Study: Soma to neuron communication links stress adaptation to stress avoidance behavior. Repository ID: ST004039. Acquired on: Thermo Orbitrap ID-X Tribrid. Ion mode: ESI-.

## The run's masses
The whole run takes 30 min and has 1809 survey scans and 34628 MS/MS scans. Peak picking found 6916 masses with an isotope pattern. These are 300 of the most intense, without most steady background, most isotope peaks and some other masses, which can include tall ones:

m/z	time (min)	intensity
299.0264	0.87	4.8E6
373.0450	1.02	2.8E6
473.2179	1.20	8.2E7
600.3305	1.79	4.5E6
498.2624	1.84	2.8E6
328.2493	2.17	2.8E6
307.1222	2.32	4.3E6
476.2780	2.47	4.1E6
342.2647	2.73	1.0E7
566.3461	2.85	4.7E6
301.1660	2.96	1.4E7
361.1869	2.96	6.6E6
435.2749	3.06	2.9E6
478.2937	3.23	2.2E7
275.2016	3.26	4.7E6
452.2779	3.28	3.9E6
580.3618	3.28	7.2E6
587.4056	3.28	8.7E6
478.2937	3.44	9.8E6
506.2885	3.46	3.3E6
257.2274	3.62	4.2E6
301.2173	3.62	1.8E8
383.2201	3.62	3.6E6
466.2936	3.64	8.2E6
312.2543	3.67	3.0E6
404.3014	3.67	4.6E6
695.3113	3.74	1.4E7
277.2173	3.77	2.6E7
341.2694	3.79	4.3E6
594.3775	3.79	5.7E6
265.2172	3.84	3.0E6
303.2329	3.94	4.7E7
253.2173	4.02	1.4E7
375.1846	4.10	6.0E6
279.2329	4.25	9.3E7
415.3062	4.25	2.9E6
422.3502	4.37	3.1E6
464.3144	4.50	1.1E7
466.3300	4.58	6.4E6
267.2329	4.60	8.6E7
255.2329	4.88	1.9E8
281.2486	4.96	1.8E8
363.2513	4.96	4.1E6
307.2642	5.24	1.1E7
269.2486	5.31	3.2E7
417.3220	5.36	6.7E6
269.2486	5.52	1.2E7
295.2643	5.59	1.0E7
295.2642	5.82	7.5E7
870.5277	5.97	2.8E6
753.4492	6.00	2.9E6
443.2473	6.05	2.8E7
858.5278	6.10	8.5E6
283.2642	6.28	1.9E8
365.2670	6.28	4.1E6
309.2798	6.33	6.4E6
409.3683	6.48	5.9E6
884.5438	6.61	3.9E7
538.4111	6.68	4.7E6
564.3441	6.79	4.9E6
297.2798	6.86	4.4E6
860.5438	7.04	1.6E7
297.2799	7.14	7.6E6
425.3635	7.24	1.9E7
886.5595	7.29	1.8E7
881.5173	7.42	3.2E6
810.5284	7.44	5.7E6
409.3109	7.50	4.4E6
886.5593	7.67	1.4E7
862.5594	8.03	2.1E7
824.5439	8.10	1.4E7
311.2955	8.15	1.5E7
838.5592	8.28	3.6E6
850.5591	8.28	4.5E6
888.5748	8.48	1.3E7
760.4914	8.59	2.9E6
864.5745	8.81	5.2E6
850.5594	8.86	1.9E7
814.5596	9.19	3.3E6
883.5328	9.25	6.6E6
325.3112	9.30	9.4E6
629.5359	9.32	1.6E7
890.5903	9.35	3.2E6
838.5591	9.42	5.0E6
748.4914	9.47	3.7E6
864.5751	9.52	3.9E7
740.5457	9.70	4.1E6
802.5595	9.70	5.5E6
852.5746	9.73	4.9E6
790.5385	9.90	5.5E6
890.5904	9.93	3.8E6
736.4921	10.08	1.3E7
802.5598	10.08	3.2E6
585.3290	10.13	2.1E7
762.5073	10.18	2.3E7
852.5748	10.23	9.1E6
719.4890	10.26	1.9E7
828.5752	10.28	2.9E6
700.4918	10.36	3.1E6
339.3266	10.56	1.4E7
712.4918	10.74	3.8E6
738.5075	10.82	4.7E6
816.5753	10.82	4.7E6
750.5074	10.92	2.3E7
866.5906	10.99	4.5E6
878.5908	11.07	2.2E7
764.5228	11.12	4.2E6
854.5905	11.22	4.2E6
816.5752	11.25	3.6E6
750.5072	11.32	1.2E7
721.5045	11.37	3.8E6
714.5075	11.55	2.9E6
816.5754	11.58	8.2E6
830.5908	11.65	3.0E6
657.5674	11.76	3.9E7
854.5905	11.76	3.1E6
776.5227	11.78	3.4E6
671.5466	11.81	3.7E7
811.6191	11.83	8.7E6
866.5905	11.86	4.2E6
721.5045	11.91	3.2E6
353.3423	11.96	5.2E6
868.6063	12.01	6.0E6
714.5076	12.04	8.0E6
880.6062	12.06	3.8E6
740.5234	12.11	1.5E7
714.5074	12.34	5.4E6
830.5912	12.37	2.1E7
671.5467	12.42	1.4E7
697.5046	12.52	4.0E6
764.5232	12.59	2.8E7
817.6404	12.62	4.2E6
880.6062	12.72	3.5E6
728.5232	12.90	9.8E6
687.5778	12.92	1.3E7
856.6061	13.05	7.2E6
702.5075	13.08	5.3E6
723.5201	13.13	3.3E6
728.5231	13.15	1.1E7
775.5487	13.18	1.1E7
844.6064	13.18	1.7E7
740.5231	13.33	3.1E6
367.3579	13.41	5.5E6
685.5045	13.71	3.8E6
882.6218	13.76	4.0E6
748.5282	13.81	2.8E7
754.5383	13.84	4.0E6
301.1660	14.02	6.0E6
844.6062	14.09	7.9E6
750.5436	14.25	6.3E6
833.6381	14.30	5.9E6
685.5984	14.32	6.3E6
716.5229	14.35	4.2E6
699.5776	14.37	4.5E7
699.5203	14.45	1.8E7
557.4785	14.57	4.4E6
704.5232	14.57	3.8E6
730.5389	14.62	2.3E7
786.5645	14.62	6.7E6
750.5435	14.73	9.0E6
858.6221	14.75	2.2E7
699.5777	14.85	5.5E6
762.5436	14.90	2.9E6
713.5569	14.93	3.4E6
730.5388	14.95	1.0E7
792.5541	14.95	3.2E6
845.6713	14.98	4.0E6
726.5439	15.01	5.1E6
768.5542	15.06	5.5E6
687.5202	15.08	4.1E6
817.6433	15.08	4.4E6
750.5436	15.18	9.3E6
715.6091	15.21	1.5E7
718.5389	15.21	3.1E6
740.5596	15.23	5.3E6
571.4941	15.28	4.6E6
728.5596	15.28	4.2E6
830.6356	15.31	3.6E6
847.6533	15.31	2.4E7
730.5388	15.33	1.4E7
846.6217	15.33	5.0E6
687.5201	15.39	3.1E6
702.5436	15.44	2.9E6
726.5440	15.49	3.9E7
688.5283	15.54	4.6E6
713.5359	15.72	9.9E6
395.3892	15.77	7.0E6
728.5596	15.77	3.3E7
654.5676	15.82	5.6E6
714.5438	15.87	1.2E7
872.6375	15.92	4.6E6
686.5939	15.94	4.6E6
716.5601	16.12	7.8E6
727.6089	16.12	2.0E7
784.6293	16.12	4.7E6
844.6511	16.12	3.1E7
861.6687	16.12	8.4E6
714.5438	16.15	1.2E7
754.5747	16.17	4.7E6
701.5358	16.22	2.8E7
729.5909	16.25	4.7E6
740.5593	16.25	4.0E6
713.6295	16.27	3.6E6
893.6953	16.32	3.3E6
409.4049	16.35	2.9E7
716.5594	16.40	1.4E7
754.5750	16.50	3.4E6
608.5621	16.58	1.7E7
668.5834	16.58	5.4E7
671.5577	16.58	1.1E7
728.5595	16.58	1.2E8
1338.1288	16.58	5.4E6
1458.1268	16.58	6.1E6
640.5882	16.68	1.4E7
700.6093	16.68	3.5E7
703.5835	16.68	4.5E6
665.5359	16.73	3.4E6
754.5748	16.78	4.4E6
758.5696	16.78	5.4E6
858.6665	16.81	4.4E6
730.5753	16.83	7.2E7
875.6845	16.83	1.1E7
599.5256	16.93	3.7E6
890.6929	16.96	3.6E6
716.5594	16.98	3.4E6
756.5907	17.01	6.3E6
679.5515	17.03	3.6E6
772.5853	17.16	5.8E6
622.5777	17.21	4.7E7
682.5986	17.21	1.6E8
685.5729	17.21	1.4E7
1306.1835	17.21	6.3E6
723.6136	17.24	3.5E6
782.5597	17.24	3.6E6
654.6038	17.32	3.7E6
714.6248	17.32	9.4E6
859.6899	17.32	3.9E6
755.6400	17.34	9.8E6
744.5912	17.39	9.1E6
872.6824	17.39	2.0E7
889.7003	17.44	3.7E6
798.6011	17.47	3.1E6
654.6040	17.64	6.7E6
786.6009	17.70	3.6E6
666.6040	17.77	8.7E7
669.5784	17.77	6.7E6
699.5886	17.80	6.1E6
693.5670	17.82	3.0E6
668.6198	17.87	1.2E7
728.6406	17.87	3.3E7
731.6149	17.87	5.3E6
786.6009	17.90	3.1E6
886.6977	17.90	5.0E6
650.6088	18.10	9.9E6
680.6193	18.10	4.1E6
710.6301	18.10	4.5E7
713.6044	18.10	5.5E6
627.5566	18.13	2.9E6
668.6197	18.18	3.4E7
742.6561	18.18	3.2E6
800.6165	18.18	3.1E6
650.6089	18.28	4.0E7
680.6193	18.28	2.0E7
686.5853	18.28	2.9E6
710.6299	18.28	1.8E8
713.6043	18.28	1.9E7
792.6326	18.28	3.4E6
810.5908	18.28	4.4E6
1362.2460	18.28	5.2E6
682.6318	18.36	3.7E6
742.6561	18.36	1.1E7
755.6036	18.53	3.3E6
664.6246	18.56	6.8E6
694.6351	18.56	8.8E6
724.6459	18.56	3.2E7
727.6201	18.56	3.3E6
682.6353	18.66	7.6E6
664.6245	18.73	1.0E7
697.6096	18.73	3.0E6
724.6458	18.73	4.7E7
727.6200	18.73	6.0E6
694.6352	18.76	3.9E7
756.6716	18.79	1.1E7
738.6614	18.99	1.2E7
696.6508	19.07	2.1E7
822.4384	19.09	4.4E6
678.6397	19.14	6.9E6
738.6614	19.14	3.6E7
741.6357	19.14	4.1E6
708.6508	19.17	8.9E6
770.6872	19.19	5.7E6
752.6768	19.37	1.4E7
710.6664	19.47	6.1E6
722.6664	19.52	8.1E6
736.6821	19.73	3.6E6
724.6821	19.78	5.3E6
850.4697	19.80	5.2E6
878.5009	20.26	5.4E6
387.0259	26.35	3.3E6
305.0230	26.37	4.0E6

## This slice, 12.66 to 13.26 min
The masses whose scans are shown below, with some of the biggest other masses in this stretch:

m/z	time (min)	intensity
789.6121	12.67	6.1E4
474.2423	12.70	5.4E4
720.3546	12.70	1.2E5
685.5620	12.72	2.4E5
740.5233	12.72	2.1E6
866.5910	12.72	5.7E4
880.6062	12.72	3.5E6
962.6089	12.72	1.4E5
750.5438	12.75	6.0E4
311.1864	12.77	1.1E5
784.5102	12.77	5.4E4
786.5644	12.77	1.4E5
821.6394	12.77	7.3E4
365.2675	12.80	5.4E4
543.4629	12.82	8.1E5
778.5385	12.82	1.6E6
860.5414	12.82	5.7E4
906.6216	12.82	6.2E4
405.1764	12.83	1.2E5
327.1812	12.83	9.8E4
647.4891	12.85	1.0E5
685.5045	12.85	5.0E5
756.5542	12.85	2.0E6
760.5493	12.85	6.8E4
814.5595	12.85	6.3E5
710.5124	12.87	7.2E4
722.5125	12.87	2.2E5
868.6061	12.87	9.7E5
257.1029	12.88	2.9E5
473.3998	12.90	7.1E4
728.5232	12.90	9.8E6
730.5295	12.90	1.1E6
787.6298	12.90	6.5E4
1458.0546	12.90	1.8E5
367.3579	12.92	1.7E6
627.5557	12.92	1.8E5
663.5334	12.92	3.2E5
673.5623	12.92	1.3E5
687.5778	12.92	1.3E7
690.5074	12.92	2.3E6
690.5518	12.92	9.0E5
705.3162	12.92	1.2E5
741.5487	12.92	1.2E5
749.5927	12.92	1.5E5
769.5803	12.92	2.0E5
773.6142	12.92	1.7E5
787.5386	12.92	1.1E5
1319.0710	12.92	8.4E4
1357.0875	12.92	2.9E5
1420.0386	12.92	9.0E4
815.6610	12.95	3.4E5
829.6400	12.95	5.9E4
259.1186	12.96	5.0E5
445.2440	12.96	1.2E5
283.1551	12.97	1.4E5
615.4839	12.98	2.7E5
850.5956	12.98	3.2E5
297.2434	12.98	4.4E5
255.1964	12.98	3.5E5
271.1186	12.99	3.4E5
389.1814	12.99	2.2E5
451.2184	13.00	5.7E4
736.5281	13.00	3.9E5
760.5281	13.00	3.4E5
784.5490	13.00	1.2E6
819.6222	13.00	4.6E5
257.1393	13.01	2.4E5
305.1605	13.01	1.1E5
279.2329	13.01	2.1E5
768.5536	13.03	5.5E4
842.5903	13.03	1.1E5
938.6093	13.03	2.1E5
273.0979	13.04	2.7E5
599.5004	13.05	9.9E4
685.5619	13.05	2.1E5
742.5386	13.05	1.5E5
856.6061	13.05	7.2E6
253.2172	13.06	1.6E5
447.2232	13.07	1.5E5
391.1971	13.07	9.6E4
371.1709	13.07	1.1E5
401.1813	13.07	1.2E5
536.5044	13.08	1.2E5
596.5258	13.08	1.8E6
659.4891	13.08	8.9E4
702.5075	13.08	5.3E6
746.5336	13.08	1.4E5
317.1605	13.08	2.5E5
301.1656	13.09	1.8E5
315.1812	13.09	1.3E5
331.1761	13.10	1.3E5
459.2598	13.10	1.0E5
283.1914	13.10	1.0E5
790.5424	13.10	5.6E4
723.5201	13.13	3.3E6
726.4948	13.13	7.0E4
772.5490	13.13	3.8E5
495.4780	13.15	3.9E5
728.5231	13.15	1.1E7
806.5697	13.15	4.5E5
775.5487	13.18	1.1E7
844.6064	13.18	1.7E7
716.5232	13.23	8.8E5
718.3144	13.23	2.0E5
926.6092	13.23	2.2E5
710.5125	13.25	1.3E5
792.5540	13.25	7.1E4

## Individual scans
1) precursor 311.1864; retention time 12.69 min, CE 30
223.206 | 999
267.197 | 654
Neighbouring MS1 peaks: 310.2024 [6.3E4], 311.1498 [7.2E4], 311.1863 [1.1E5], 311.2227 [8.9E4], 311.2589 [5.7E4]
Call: C17H27O5-; most likely C17H28O5 as [M-H]-. No structure assigned.
Possible structures for C17H28O5 [M-H]- (probability):
  COC(C)(C)CCCC(C)CC=C(C(=O)O)C(C)=CC(=O)O (13%)
  11-(2-hydroxy-3,4-dimethyl-5-oxofuran-2-yl)undecanoic acid, CC1=C(C)C(O)(CCCCCCCCCCC(=O)O)OC1=O (5%)
  something else (82%)
Peaks:
  267.197 C16H27O3- (loss of CO2)
  223.206 C15H27O- (loss of C2O4)

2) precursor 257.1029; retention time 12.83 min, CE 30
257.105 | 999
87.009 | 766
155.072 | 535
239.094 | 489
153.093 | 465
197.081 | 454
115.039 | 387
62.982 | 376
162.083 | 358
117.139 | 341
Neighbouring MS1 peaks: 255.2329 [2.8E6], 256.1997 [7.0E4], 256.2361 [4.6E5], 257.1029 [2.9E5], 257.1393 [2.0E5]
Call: Ion formula probably C12H17O6-. The spectrum may be mixed.
Peaks:
  257.105 C12H17O6- (precursor)
  197.081 C10H13O4- (loss of C2H4O2)
  155.072 C8H11O3-
  115.039 C5H7O3-
  87.009 C3H3O3-

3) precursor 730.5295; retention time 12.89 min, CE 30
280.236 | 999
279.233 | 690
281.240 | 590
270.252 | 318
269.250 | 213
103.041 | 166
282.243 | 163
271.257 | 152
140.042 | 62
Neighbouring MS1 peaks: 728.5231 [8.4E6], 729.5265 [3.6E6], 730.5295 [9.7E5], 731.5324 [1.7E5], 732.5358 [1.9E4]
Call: Ion formula probably C40H75NO8P-. What was isolated is the M+2 isotope of that ion.

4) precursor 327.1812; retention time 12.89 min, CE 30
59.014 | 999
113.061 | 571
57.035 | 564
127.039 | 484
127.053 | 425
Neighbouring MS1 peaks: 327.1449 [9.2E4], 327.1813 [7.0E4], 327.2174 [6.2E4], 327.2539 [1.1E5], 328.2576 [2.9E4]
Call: The ion is C17H27O6-.
Peaks:
  127.039 C6H7O3-
  113.061 C6H9O2-
  59.014 C2H3O2-
  57.035 C3H5O-

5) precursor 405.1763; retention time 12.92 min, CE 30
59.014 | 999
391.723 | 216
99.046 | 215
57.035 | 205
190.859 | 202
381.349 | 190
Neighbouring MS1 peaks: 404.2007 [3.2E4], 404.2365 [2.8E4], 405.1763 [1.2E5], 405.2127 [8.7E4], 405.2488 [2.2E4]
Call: The ion is C18H29O10-.
Peaks:
  99.046 C5H7O2-
  59.014 C2H3O2-
  57.035 C3H5O-

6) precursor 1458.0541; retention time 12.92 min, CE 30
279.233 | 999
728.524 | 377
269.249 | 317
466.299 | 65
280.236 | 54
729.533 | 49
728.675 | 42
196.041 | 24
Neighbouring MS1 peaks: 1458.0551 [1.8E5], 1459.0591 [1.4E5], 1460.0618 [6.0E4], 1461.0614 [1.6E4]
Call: The ion is C80H151N2O16P2-. Class: Glycerophospholipids. This ion alone may not settle the call.
Peaks:
  279.233 C18H31O2-
  269.249 C17H33O2-

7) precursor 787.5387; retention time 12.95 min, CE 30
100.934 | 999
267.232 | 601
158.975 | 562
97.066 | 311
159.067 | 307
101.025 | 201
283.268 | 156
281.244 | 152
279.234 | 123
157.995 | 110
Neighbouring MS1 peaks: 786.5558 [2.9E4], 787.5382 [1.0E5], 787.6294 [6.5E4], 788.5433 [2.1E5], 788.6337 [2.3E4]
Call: No confident match or formula.

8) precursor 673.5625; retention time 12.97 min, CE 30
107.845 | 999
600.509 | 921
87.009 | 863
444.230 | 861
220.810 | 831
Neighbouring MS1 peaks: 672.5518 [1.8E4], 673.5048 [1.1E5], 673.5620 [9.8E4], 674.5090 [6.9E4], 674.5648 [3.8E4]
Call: Likely inorganic or metal-containing ion. The spectrum may be mixed.

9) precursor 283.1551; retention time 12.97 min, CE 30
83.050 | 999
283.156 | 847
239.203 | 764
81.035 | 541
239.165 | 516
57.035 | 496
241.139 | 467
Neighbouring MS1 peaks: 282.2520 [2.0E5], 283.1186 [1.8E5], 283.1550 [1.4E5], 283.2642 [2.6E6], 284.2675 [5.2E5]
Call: The ion is C15H23O5-. A better scan would help confirm this. The spectrum may be mixed.
Peaks:
  283.156 C15H23O5- (precursor)
  239.165 C14H23O3- (loss of CO2)
  83.050 C5H7O-
  81.035 C5H5O-
  57.035 C3H5O-

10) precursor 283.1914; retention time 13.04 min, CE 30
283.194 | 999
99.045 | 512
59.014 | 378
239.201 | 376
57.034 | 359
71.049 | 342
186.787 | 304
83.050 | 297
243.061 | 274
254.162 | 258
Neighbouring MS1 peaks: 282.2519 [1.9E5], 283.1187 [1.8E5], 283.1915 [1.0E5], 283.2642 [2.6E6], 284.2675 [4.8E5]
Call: Ion formula probably C16H27O4-. The spectrum may be mixed.
Peaks:
  283.194 C16H27O4- (precursor)
  239.201 C15H27O2- (loss of CO2)
  99.045 C5H7O2-
  83.050 C5H7O-
  71.049 C4H7O-
  59.014 C2H3O2-
  57.034 C3H5O-

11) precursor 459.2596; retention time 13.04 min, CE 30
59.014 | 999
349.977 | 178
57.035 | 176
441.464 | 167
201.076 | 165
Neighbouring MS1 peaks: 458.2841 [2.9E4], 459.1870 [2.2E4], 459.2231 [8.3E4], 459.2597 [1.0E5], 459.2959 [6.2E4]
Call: Ion formula probably C23H39O9-. The spectrum may be mixed.
Peaks:
  59.014 C2H3O2-
  57.035 C3H5O-

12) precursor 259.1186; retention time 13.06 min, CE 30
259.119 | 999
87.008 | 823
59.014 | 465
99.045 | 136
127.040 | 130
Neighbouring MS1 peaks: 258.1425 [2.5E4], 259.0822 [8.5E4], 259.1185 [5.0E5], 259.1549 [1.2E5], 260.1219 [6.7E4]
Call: C12H19O6-; most likely C11H18O4 as [M+HCOO]-. No structure assigned.
Peaks:
  259.119 C12H19O6- (precursor)
  127.040 C6H7O3-
  99.045 C5H7O2-
  87.008 C3H3O3-
  59.014 C2H3O2-

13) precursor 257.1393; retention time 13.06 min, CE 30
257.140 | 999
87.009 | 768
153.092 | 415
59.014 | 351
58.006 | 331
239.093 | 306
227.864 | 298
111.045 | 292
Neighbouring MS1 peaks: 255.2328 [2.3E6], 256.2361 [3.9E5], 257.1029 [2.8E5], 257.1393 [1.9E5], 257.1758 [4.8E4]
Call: Ion formula probably C13H21O5-. The spectrum may be mixed.
Peaks:
  257.140 C13H21O5- (precursor)
  153.092 C9H13O2-
  111.045 C6H7O2-
  87.009 C3H3O3-
  59.014 C2H3O2-

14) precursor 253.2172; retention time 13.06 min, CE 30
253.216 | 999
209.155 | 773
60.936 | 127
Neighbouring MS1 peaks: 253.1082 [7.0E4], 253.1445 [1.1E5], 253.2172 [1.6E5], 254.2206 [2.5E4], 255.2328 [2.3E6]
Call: The ion is C16H29O2-. A better scan would help confirm this. The spectrum may be mixed.
Peaks:
  253.216 C16H29O2- (precursor)
  209.155 C13H21O2- (loss of C3H8)

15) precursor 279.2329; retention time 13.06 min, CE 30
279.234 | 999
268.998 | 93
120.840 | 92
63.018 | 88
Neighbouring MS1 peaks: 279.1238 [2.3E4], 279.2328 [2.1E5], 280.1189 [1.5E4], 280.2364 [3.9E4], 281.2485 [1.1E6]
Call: The ion is C18H31O2-. Possibly formed in the source.

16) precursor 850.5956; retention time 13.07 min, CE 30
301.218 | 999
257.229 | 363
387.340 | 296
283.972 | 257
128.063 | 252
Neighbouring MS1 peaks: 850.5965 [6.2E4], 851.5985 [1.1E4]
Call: Tentatively the lipid PC O-38:6 (C46H82NO7P, [M+CH3COO]-). A better scan would help confirm this.
Peaks:
  301.218 C20H29O2-

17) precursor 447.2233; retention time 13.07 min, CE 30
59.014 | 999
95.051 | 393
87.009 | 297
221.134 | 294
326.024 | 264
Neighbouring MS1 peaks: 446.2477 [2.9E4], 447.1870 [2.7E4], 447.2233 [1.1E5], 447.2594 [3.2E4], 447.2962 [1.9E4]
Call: Ion formula probably C21H35O10-.
Peaks:
  221.134 C17H17-
  95.051 C6H7O-
  87.009 C3H3O3-
  59.014 C2H3O2-

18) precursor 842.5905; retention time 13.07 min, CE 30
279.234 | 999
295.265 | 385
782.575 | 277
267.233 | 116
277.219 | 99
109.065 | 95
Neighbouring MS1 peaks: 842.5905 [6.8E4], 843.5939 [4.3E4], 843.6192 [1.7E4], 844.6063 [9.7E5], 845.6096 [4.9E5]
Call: C46H85NO10P-; most likely C45H84NO8P as [M+HCOO]-. No structure assigned. Class: Glycerophospholipids.
Peaks:
  295.265 C19H35O2-
  279.234 C18H31O2-
  267.233 C17H31O2-

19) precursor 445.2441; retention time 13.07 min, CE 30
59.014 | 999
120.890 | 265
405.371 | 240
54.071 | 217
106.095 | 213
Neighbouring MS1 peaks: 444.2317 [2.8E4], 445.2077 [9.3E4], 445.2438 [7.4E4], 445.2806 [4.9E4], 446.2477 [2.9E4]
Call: Ion formula probably C22H37O9-. A better scan would help confirm this. The spectrum may be mixed.
Peaks:
  59.014 C2H3O2-

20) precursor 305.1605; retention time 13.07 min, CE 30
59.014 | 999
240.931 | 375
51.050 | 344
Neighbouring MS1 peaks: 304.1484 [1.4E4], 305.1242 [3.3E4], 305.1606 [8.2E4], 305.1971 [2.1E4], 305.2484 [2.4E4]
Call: The ion is C14H25O7-. A better scan would help confirm this.
Peaks:
  59.014 C2H3O2-

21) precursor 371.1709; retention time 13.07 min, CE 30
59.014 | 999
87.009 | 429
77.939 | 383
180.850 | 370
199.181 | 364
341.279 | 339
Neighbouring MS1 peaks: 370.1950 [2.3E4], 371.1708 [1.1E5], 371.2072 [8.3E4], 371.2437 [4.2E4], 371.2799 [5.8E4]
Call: The ion is C18H27O8-. A better scan would help confirm this. The spectrum may be mixed.

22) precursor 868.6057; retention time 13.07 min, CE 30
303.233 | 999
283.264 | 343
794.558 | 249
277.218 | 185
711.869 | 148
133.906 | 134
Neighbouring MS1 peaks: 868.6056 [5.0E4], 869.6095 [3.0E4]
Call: Ion formula probably C48H87NO10P-. Class: Glycerophospholipids. A better scan would help confirm this.
Peaks:
  303.233 C20H31O2-
  283.264 C18H35O2-
  277.218 C18H29O2-

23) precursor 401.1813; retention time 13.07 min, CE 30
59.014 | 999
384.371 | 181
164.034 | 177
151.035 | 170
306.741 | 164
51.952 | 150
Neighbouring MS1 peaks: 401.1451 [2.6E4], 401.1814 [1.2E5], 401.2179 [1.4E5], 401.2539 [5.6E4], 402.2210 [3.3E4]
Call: Ion formula probably C19H29O9-. The spectrum may be mixed.
Peaks:
  59.014 C2H3O2-

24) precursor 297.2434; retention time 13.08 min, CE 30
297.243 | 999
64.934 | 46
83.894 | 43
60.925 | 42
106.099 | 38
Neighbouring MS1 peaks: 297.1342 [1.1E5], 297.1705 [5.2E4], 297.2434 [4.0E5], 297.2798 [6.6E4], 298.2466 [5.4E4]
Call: Ion formula probably C18H33O3-.

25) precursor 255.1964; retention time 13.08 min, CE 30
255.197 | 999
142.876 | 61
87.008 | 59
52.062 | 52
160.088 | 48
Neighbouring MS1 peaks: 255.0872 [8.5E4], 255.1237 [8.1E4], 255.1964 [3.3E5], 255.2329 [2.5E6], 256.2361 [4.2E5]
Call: Ion formula probably C15H27O3-. The spectrum may be mixed.

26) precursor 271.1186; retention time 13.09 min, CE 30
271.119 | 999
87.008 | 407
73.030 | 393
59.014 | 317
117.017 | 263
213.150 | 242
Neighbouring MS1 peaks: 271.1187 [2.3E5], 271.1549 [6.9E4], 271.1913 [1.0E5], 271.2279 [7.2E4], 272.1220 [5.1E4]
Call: Ion formula probably C13H19O6-. The spectrum may be mixed.
Possible structures for C13H20O6 [M-H]- (probability):
  CCC(=O)OCC=CC1C(O)CC(O)C1CC(=O)O (6%)
  3-ethoxy-3-(4-hydroxy-3,5-dimethoxyphenyl)propane-1,2-diol, CCOC(c1cc(OC)c(O)c(OC)c1)C(O)CO (5%)
  something else (89%)
Peaks:
  271.119 C13H19O6- (precursor)
  87.008 C3H3O3-
  73.030 C3H5O2-
  59.014 C2H3O2-

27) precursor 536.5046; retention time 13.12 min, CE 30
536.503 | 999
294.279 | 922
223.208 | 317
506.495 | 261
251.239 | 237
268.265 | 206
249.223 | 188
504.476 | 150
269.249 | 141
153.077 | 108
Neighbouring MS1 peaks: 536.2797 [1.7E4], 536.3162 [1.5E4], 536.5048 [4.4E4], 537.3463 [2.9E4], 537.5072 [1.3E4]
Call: The ion is C34H66NO3-.

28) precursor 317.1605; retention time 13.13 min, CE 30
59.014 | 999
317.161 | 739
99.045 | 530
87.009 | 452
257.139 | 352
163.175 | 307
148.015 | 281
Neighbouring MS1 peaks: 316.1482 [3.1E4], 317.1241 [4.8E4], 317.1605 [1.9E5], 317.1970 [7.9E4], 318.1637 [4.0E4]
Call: The ion is C15H25O7-.
Peaks:
  317.161 C15H25O7- (precursor)
  257.139 C13H21O5- (loss of C2H4O2)
  99.045 C5H7O2-
  87.009 C3H3O3-
  59.014 C2H3O2-

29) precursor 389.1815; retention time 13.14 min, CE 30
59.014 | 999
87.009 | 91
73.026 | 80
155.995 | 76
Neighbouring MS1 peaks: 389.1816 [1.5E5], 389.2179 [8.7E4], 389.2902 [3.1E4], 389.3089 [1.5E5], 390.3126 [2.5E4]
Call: The ion is C18H29O9-.
Peaks:
  87.009 C3H3O3-
  59.014 C2H3O2-

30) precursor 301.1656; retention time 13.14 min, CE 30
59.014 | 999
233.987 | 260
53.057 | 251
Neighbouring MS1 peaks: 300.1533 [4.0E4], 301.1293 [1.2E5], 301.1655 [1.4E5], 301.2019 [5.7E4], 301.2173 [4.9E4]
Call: The ion is C15H25O6-.
Peaks:
  59.014 C2H3O2-

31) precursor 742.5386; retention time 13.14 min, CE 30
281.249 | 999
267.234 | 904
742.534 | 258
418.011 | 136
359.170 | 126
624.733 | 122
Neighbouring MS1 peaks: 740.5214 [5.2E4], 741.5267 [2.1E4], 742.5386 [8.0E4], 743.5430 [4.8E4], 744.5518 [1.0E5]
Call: C41H77NO8P-; most likely C41H78NO8P as [M-H]-. No structure assigned. Class: Glycerophospholipids.
Peaks:
  742.534 C41H77NO8P- (precursor)
  281.249 C18H33O2-
  267.234 C17H31O2-

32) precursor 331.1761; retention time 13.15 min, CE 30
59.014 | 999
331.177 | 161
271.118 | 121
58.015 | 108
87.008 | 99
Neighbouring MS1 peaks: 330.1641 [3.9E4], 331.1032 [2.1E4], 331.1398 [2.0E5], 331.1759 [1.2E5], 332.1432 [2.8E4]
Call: The ion is C16H27O7-.
Peaks:
  331.177 C16H27O7- (precursor)
  271.118 C13H19O6- (loss of C3H8O)
  87.008 C3H3O3-
  59.014 C2H3O2-

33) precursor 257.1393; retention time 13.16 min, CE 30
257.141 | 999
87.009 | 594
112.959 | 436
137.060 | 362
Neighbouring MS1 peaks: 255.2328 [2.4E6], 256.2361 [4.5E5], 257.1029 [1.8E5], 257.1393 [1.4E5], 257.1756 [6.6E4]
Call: The ion is C13H21O5-.
Peaks:
  257.141 C13H21O5- (precursor)
  137.060 C8H9O2-
  87.009 C3H3O3-

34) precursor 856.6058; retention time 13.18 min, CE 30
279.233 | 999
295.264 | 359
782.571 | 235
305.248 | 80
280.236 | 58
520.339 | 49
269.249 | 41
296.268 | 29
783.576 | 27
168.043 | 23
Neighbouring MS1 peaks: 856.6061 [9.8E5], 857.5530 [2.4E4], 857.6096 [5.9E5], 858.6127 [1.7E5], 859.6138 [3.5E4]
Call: Level 3: PC 18:2_19:1 | C45H84NO8P | [M+CH3COO]-.
Peaks:
  782.571 C44H81NO8P- (loss of C3H6O2)
  305.248 C20H33O2-
  295.264 C19H35O2-
  279.233 C18H31O2-
  269.249 C17H33O2-

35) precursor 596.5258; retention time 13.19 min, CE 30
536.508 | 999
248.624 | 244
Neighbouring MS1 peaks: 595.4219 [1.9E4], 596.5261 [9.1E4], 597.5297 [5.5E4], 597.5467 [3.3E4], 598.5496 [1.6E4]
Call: The ion is C36H70NO5-. A better scan would help confirm this.

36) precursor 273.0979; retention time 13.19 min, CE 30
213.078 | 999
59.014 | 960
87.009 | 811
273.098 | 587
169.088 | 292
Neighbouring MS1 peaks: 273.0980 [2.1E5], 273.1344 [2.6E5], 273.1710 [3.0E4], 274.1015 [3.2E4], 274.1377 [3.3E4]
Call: The ion is C12H17O7-.
Peaks:
  273.098 C12H17O7- (precursor)
  213.078 C10H13O5- (loss of C2H4O2)
  169.088 C9H13O3-
  87.009 C3H3O3-
  59.014 C2H3O2-

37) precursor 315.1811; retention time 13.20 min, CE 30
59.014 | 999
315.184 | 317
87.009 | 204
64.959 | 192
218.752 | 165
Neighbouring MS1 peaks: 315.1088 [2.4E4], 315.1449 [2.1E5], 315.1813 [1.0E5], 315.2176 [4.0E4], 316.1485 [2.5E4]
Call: The ion is C16H27O6-.
Peaks:
  315.184 C16H27O6- (precursor)
  87.009 C3H3O3-
  59.014 C2H3O2-

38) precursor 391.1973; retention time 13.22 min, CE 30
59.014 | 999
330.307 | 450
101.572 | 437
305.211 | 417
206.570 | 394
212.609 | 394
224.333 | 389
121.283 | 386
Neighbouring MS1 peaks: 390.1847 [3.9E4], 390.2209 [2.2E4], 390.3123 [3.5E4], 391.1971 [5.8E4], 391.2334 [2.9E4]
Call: Ion formula probably C18H31O9-. A better scan would help confirm this. Some main peaks are unassigned, so the spectrum may be mixed.

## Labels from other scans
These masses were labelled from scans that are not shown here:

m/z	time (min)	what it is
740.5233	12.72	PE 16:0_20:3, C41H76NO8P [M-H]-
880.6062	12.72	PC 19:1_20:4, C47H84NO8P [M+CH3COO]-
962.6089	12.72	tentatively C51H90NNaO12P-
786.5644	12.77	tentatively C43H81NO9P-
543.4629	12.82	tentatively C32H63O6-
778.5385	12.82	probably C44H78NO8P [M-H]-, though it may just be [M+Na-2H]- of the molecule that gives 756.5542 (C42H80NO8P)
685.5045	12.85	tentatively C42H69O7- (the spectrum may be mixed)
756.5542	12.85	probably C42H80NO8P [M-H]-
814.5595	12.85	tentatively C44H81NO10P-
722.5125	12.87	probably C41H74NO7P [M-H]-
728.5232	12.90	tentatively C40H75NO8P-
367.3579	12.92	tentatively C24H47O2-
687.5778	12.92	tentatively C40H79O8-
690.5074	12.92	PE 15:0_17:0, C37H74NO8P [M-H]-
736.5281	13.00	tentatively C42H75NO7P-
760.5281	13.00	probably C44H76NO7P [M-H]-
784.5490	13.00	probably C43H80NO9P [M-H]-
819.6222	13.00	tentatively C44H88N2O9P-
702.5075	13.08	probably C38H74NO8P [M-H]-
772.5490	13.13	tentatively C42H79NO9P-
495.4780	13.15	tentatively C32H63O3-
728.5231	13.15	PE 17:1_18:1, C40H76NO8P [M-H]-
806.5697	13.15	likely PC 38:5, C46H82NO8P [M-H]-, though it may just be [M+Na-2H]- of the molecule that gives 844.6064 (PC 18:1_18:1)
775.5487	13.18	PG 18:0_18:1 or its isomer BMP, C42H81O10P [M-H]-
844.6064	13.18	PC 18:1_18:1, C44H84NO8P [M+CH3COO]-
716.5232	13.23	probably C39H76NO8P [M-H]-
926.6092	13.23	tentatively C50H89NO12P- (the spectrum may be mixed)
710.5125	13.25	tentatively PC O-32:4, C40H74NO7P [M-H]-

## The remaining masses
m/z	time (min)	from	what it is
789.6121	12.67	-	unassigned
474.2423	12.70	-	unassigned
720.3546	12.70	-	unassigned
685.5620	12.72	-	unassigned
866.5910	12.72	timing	probably [M+HCOO]- of the molecule that gives 880.6062 (PC 19:1_20:4)
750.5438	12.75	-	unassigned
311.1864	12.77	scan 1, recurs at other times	probably C17H28O5 [M-H]- (perhaps background, or a peak's tail)
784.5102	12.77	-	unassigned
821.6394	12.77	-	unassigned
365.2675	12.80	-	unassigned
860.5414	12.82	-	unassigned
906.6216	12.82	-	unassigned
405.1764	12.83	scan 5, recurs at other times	C18H29O10- (perhaps background, or a peak's tail)
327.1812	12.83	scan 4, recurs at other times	C17H27O6- (perhaps background, or a peak's tail)
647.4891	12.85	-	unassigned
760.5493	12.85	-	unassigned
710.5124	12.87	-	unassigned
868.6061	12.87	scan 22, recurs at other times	tentatively C48H87NO10P- (perhaps background, or a peak's tail)
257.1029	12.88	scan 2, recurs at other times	tentatively C12H17O6- (the spectrum may be mixed) (perhaps background, or a peak's tail)
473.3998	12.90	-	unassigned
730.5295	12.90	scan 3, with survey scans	probably an isotope peak of 728.5232
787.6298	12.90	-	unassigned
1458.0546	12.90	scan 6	probably C80H151N2O16P2-
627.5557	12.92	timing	probably [M-H]- of the molecule that gives 687.5778 (tentatively C38H76O6)
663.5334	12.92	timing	probably [M+Cl]- of the molecule that gives 687.5778 (tentatively C38H76O6)
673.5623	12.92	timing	probably [M+HCOO]- of the molecule that gives 687.5778 (tentatively C38H76O6)
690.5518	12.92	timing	probably [M+NO3]- of the molecule that gives 687.5778 (tentatively C38H76O6)
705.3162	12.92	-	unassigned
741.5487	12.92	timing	probably [M+CF3COO]- of the molecule that gives 687.5778 (tentatively C38H76O6)
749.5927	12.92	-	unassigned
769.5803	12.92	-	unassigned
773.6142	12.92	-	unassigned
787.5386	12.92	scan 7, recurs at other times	unassigned (perhaps background, or a peak's tail)
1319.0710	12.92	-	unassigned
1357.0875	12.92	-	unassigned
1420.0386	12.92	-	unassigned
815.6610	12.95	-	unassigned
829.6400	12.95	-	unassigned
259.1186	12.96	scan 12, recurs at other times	probably C11H18O4 [M+HCOO]- (perhaps background, or a peak's tail)
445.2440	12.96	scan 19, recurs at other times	tentatively C22H37O9- (the spectrum may be mixed) (perhaps background, or a peak's tail)
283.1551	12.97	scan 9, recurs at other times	probably C15H23O5- (the spectrum may be mixed) (perhaps background, or a peak's tail)
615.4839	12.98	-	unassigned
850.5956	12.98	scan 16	tentatively PC O-38:6, C46H82NO7P [M+CH3COO]-
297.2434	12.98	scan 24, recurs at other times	tentatively C18H33O3- (perhaps background, or a peak's tail)
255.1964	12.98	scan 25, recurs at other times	tentatively C15H27O3- (the spectrum may be mixed) (perhaps background, or a peak's tail)
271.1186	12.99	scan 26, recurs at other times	tentatively C13H19O6- (the spectrum may be mixed) (perhaps background, or a peak's tail)
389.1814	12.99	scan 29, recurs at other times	C18H29O9- (perhaps background, or a peak's tail)
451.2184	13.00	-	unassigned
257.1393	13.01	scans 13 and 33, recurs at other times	tentatively C13H21O5- (the spectrum may be mixed) (perhaps background, or a peak's tail)
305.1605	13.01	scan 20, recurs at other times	probably C14H25O7- (perhaps background, or a peak's tail)
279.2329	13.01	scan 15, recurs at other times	probably C18H31O2- (perhaps background, or a peak's tail)
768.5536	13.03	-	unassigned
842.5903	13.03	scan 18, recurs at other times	probably C45H84NO8P [M+HCOO]- (perhaps background, or a peak's tail)
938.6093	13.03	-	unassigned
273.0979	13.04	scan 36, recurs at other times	C12H17O7- (perhaps background, or a peak's tail)
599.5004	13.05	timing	probably [M+NO3]- of the molecule that gives 596.5258 (C34H67NO3)
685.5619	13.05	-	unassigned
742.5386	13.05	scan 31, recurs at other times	probably C41H78NO8P [M-H]- (perhaps background, or a peak's tail)
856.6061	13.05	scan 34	PC 18:2_19:1, C45H84NO8P [M+CH3COO]-
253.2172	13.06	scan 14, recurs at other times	probably C16H29O2- (the spectrum may be mixed) (perhaps background, or a peak's tail)
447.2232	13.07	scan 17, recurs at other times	tentatively C21H35O10- (perhaps background, or a peak's tail)
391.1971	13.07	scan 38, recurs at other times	tentatively C18H31O9- (the spectrum may be mixed) (perhaps background, or a peak's tail)
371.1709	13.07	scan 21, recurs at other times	probably C18H27O8- (the spectrum may be mixed) (perhaps background, or a peak's tail)
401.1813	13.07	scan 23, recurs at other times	tentatively C19H29O9- (the spectrum may be mixed) (perhaps background, or a peak's tail)
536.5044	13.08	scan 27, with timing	probably [M-H]- of the molecule that gives 596.5258 (C34H67NO3)
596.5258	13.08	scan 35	probably C36H70NO5-, which with 536.5044 and 599.5004 fits [M+CH3COO]- of C34H67NO3
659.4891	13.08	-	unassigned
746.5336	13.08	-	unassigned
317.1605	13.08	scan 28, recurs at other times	C15H25O7- (perhaps background, or a peak's tail)
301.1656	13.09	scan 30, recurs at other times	C15H25O6- (perhaps background, or a peak's tail)
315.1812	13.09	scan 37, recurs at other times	C16H27O6- (perhaps background, or a peak's tail)
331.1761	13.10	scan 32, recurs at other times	C16H27O7- (perhaps background, or a peak's tail)
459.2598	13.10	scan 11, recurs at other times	tentatively C23H39O9- (the spectrum may be mixed) (perhaps background, or a peak's tail)
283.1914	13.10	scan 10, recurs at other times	tentatively C16H27O4- (the spectrum may be mixed) (perhaps background, or a peak's tail)
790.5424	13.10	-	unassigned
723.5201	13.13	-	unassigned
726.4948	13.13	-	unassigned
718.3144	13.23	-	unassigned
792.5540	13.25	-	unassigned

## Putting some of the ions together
- At 12.72 min, 2 masses probably come from one molecule, PC 19:1_20:4 (C47H84NO8P): 880.6062 [M+CH3COO]- and 866.5910 [M+HCOO]-.
- At 12.92 min, 6 masses probably come from one molecule, C38H76O6: 687.5778 [M+CH3COO]-, 627.5557 [M-H]-, 673.5623 [M+HCOO]-, 663.5334 [M+Cl]-, 690.5518 [M+NO3]- and 741.5487 [M+CF3COO]-.
- At 13.08 min, 3 masses probably come from one molecule, C34H67NO3: 596.5258 [M+CH3COO]-, 536.5044 [M-H]- and 599.5004 [M+NO3]-.